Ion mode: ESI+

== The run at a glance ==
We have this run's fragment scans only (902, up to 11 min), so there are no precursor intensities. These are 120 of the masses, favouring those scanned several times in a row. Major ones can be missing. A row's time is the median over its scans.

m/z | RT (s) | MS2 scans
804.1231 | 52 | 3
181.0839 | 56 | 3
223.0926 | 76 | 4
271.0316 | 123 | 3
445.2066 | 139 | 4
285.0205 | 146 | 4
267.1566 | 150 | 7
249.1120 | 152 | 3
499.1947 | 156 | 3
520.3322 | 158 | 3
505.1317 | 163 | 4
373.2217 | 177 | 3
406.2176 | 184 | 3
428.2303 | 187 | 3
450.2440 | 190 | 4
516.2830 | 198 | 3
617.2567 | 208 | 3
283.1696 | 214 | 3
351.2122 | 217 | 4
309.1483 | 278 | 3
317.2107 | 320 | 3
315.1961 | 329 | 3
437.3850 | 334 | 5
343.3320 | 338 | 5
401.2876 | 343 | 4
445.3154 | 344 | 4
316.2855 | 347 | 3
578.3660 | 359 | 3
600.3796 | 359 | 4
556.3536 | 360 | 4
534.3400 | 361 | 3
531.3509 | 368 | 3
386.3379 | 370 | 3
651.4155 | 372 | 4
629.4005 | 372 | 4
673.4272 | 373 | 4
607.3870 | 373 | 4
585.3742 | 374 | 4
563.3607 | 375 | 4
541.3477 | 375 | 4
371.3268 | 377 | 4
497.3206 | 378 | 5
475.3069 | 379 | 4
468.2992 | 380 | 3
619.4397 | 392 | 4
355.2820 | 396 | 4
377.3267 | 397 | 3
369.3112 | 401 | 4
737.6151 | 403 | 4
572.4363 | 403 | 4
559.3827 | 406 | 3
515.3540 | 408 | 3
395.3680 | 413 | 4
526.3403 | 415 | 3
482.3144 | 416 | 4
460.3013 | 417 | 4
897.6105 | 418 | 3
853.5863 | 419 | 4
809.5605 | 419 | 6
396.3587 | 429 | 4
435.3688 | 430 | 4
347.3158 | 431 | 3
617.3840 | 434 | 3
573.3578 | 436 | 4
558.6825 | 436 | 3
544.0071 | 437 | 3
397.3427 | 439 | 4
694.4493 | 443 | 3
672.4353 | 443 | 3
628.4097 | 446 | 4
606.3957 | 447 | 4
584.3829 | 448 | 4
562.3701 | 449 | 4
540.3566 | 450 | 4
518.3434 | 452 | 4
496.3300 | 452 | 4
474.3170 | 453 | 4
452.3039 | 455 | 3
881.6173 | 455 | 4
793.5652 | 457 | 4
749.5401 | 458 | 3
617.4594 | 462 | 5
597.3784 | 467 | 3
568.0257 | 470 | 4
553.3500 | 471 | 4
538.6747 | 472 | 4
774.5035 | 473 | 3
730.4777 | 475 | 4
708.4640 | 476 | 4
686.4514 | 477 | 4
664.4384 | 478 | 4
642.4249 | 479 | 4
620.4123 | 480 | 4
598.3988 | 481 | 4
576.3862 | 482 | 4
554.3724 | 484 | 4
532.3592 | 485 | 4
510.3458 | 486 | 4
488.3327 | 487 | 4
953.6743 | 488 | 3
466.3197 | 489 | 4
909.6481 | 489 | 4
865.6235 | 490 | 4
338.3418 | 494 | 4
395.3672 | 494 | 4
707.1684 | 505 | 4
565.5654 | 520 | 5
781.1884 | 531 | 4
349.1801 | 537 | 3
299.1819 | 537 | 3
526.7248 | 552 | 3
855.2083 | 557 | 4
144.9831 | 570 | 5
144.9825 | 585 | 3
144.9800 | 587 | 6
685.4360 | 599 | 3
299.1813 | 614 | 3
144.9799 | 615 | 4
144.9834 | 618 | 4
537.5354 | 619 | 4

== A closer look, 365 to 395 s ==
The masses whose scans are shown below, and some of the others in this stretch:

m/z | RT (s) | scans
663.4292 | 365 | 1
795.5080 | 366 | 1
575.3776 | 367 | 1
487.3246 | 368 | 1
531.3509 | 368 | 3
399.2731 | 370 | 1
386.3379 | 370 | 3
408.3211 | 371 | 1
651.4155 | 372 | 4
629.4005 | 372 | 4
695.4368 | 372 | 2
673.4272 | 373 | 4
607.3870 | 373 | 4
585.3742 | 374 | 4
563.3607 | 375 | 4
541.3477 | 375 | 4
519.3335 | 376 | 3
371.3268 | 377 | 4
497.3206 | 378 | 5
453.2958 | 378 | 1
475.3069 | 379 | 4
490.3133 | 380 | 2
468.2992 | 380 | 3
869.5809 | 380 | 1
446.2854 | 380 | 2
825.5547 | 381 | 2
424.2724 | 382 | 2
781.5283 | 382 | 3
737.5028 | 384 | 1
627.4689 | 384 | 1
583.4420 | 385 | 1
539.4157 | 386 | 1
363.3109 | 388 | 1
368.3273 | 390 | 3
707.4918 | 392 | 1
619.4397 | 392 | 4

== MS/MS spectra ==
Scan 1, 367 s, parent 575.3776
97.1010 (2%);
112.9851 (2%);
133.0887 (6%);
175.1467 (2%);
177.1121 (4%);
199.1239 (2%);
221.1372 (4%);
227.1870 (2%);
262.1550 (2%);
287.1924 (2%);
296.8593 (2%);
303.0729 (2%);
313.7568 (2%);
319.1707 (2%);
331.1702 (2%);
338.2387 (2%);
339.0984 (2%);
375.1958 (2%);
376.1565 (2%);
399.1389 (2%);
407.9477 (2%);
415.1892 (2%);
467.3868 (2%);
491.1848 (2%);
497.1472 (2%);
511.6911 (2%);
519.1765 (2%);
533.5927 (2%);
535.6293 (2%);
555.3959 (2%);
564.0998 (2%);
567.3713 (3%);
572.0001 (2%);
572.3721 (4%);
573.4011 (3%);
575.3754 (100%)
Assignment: Ion formula probably C28H56NaO10+. A better scan would help confirm this.

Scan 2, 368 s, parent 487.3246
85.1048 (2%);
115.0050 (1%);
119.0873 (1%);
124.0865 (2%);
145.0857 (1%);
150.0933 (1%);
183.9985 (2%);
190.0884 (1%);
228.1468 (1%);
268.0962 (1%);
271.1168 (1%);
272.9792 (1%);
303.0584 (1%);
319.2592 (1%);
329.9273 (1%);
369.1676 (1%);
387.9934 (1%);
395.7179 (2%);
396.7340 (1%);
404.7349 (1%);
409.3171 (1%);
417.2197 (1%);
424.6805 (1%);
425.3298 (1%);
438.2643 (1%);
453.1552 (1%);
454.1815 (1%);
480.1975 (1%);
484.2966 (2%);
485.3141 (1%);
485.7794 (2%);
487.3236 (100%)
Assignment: Ion formula probably C24H48NaO8+. This ion alone may not settle the call.

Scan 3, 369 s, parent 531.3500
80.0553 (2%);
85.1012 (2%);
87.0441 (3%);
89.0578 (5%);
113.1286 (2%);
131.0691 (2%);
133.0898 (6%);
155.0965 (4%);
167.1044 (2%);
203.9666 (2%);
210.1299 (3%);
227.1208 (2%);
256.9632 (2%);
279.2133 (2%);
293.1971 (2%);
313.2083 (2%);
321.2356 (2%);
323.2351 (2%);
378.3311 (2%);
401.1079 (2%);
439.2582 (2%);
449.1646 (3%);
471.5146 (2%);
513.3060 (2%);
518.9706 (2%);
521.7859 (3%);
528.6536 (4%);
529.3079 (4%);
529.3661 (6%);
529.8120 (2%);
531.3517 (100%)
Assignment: Ion formula C26H52NaO9+; adduct and structure open. This ion alone may not settle the call.

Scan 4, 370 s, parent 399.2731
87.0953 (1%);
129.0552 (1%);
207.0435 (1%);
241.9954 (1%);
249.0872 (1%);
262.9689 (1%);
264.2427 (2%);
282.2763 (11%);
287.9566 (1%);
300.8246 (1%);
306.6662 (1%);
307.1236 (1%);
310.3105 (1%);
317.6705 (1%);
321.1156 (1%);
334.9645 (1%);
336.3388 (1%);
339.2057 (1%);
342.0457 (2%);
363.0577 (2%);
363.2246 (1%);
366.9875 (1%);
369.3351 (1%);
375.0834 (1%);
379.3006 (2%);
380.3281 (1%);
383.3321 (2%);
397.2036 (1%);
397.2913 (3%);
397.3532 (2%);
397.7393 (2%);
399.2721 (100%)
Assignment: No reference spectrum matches. No formula scored well.

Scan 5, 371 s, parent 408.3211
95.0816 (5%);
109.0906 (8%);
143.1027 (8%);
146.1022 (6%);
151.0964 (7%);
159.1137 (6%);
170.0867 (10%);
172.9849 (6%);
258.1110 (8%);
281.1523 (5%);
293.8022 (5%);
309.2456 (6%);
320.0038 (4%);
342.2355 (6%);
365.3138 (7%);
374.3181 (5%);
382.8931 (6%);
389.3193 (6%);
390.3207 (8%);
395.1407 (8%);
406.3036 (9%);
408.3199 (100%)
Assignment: Ion formula probably C21H43N3NaO3+. This ion alone may not settle the call.

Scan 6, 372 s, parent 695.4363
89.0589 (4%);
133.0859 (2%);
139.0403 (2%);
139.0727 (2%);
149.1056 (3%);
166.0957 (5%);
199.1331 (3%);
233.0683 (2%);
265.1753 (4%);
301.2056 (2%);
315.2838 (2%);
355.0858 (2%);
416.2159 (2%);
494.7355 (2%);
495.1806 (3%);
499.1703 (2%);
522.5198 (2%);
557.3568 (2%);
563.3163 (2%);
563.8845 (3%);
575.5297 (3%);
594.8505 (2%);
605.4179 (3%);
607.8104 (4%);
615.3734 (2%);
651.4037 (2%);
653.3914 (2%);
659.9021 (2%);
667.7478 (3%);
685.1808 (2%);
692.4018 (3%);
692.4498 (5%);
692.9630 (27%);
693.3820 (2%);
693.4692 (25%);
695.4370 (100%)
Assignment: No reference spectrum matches. No formula scored well. By mass alone: 133.0859 C6H13O3+, 89.0589 C4H9O2+. Commonly read as 89.0589 (polyethylene glycol unit), though other structures fit.

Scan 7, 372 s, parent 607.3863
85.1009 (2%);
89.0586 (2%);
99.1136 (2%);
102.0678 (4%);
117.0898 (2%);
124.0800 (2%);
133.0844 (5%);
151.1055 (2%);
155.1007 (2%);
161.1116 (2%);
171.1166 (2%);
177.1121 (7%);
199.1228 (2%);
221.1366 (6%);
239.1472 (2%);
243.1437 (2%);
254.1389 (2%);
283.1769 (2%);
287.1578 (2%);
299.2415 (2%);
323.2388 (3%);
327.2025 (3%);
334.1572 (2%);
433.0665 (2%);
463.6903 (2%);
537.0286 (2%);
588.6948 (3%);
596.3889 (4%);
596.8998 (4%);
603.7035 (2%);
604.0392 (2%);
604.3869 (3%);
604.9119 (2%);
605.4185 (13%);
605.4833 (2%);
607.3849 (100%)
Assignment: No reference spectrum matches. No formula scored well. By mass alone: 171.1166 C13H15+, 85.1009 C6H13+.

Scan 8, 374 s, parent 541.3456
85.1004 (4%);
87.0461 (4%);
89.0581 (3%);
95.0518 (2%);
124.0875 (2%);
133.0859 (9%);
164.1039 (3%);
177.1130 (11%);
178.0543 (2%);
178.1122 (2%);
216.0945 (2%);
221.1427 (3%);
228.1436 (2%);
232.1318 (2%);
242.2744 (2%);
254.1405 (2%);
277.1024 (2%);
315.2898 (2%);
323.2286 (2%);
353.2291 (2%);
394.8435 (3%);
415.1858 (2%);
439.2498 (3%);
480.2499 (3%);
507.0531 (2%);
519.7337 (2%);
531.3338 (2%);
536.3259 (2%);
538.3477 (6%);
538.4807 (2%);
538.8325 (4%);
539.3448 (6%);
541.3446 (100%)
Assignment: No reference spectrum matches. No formula scored well. By mass alone: 133.0859 C6H13O3+, 85.1004 C6H13+. Commonly read as 133.0859 (polyethylene glycol unit), though other structures fit.

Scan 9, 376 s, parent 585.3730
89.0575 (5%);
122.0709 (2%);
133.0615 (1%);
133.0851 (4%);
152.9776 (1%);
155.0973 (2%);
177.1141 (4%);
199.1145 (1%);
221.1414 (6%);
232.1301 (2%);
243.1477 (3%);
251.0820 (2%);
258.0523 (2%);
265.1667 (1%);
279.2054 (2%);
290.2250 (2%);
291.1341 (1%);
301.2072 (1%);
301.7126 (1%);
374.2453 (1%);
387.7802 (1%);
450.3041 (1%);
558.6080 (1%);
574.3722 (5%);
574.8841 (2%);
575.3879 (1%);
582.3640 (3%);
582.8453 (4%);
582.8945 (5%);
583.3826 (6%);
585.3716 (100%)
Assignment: Ion formula probably C33H54NaO7+. A better scan would help confirm this.

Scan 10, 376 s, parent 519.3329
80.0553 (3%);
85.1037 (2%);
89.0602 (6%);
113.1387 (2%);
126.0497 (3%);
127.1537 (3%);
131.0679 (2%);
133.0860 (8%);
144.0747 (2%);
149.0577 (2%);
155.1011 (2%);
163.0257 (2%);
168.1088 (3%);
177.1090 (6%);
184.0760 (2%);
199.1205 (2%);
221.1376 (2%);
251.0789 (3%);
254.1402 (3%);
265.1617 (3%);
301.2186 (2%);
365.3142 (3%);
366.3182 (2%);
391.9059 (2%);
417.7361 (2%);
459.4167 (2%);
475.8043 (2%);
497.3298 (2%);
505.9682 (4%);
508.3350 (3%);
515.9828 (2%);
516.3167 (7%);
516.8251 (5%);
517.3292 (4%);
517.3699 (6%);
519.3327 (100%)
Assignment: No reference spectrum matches. No formula scored well. By mass alone: 133.0860 C6H13O3+, 89.0602 C4H9O2+. Commonly read as 133.0860 (polyethylene glycol unit), 89.0602 (polyethylene glycol unit), though other structures fit.

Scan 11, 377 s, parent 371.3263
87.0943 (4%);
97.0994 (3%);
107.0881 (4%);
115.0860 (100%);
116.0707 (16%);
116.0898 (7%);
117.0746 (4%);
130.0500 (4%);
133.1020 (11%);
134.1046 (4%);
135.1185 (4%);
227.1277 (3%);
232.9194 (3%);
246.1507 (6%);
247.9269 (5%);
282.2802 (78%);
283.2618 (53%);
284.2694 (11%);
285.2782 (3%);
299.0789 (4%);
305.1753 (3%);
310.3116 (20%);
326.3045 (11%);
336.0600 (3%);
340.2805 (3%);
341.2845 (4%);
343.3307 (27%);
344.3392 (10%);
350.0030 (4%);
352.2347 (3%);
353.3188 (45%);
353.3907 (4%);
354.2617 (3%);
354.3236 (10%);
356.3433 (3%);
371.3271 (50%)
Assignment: Ion formula probably C21H43N2O3+. A better scan would help confirm this.

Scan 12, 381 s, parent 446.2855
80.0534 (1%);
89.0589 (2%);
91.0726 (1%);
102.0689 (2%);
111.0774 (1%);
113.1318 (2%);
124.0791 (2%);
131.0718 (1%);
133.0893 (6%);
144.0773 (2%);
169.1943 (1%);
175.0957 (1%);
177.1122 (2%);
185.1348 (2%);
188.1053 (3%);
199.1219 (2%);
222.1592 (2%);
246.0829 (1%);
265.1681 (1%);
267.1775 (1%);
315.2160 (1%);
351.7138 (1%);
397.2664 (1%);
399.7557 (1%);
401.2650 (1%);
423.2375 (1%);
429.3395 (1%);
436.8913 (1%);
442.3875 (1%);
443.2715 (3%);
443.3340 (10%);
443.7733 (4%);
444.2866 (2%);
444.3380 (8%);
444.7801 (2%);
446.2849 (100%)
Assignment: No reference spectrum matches. No formula scored well. By mass alone: 169.1943 C12H25+, 113.1318 C8H17+, 89.0589 C4H9O2+. Commonly read as 89.0589 (polyethylene glycol unit), though other structures fit.

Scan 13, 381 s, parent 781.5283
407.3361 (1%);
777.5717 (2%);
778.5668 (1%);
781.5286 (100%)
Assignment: Ion formula probably C38H78NaO14+. This ion alone may not settle the call.

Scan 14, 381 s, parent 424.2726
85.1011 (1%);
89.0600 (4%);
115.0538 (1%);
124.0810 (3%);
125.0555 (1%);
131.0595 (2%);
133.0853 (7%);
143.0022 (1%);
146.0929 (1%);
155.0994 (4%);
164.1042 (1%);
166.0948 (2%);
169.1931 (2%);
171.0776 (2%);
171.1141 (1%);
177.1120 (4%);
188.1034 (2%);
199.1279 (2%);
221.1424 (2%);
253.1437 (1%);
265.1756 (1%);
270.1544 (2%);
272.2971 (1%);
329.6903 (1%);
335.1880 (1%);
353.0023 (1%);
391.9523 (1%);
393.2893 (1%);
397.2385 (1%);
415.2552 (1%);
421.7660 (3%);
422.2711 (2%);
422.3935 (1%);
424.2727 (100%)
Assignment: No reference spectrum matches. No formula scored well. By mass alone: 131.0595 C8H7N2+, 115.0538 C9H7+, 89.0600 C4H9O2+, 85.1011 C6H13+. Commonly read as 89.0600 (polyethylene glycol unit), though other structures fit.

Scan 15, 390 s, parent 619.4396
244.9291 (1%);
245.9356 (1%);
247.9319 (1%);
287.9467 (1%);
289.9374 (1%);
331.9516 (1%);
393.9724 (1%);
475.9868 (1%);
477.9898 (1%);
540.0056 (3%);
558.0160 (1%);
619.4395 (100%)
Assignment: Ion formula probably C31H64NaO10+. This ion alone may not settle the call.

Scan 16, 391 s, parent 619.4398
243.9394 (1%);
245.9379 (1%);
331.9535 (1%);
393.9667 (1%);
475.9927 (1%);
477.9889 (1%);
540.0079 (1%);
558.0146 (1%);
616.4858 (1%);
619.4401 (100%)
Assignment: Ion formula probably C31H64NaO10+. This ion alone may not settle the call.

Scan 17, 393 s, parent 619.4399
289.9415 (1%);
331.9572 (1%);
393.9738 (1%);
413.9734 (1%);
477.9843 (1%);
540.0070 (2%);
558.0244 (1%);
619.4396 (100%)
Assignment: Ion formula probably C31H64NaO10+. This ion alone may not settle the call.

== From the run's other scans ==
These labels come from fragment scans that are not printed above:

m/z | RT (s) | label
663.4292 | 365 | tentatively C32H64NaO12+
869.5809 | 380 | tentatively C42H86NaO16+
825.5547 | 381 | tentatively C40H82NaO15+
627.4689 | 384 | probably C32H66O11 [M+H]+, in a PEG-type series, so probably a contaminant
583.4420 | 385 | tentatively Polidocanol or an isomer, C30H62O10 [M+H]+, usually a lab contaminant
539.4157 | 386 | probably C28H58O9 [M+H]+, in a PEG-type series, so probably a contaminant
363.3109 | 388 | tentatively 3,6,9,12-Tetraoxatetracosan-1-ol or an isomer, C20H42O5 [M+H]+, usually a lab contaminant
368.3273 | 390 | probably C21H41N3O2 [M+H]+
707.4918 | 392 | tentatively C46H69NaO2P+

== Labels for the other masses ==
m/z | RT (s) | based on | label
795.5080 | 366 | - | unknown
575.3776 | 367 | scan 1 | tentatively C28H56NaO10+
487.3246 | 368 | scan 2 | tentatively C24H48NaO8+
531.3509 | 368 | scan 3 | probably C26H52NaO9+
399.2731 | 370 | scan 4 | unknown
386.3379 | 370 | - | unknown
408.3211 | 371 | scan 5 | tentatively C21H43N3NaO3+
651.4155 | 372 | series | likely a PEG-type polymer or detergent, one of a series with steps of C2H4O
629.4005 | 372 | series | likely a PEG-type polymer or detergent, one of a series with steps of C2H4O
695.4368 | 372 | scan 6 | unknown
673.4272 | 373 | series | likely a PEG-type polymer or detergent, one of a series with steps of C2H4O
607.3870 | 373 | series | likely a PEG-type polymer or detergent, one of a series with steps of C2H4O
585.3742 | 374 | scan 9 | tentatively C33H54NaO7+, in a PEG-type series, so probably a contaminant
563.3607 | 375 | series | likely a PEG-type polymer or detergent, one of a series with steps of C2H4O
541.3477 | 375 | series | likely a PEG-type polymer or detergent, one of a series with steps of C2H4O
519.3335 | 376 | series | likely a PEG-type polymer or detergent, one of a series with steps of C2H4O
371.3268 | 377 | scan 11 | tentatively C21H43N2O3+
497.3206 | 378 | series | likely a PEG-type polymer or detergent, one of a series with steps of C2H4O
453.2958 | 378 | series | likely a PEG-type polymer or detergent, one of a series with steps of C2H4O
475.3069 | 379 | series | likely a PEG-type polymer or detergent, one of a series with steps of C2H4O
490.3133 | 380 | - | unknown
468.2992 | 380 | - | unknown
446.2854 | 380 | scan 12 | unknown
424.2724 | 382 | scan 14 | unknown
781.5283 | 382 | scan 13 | tentatively C38H78NaO14+
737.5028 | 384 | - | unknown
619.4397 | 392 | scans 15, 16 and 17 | tentatively C31H64NaO10+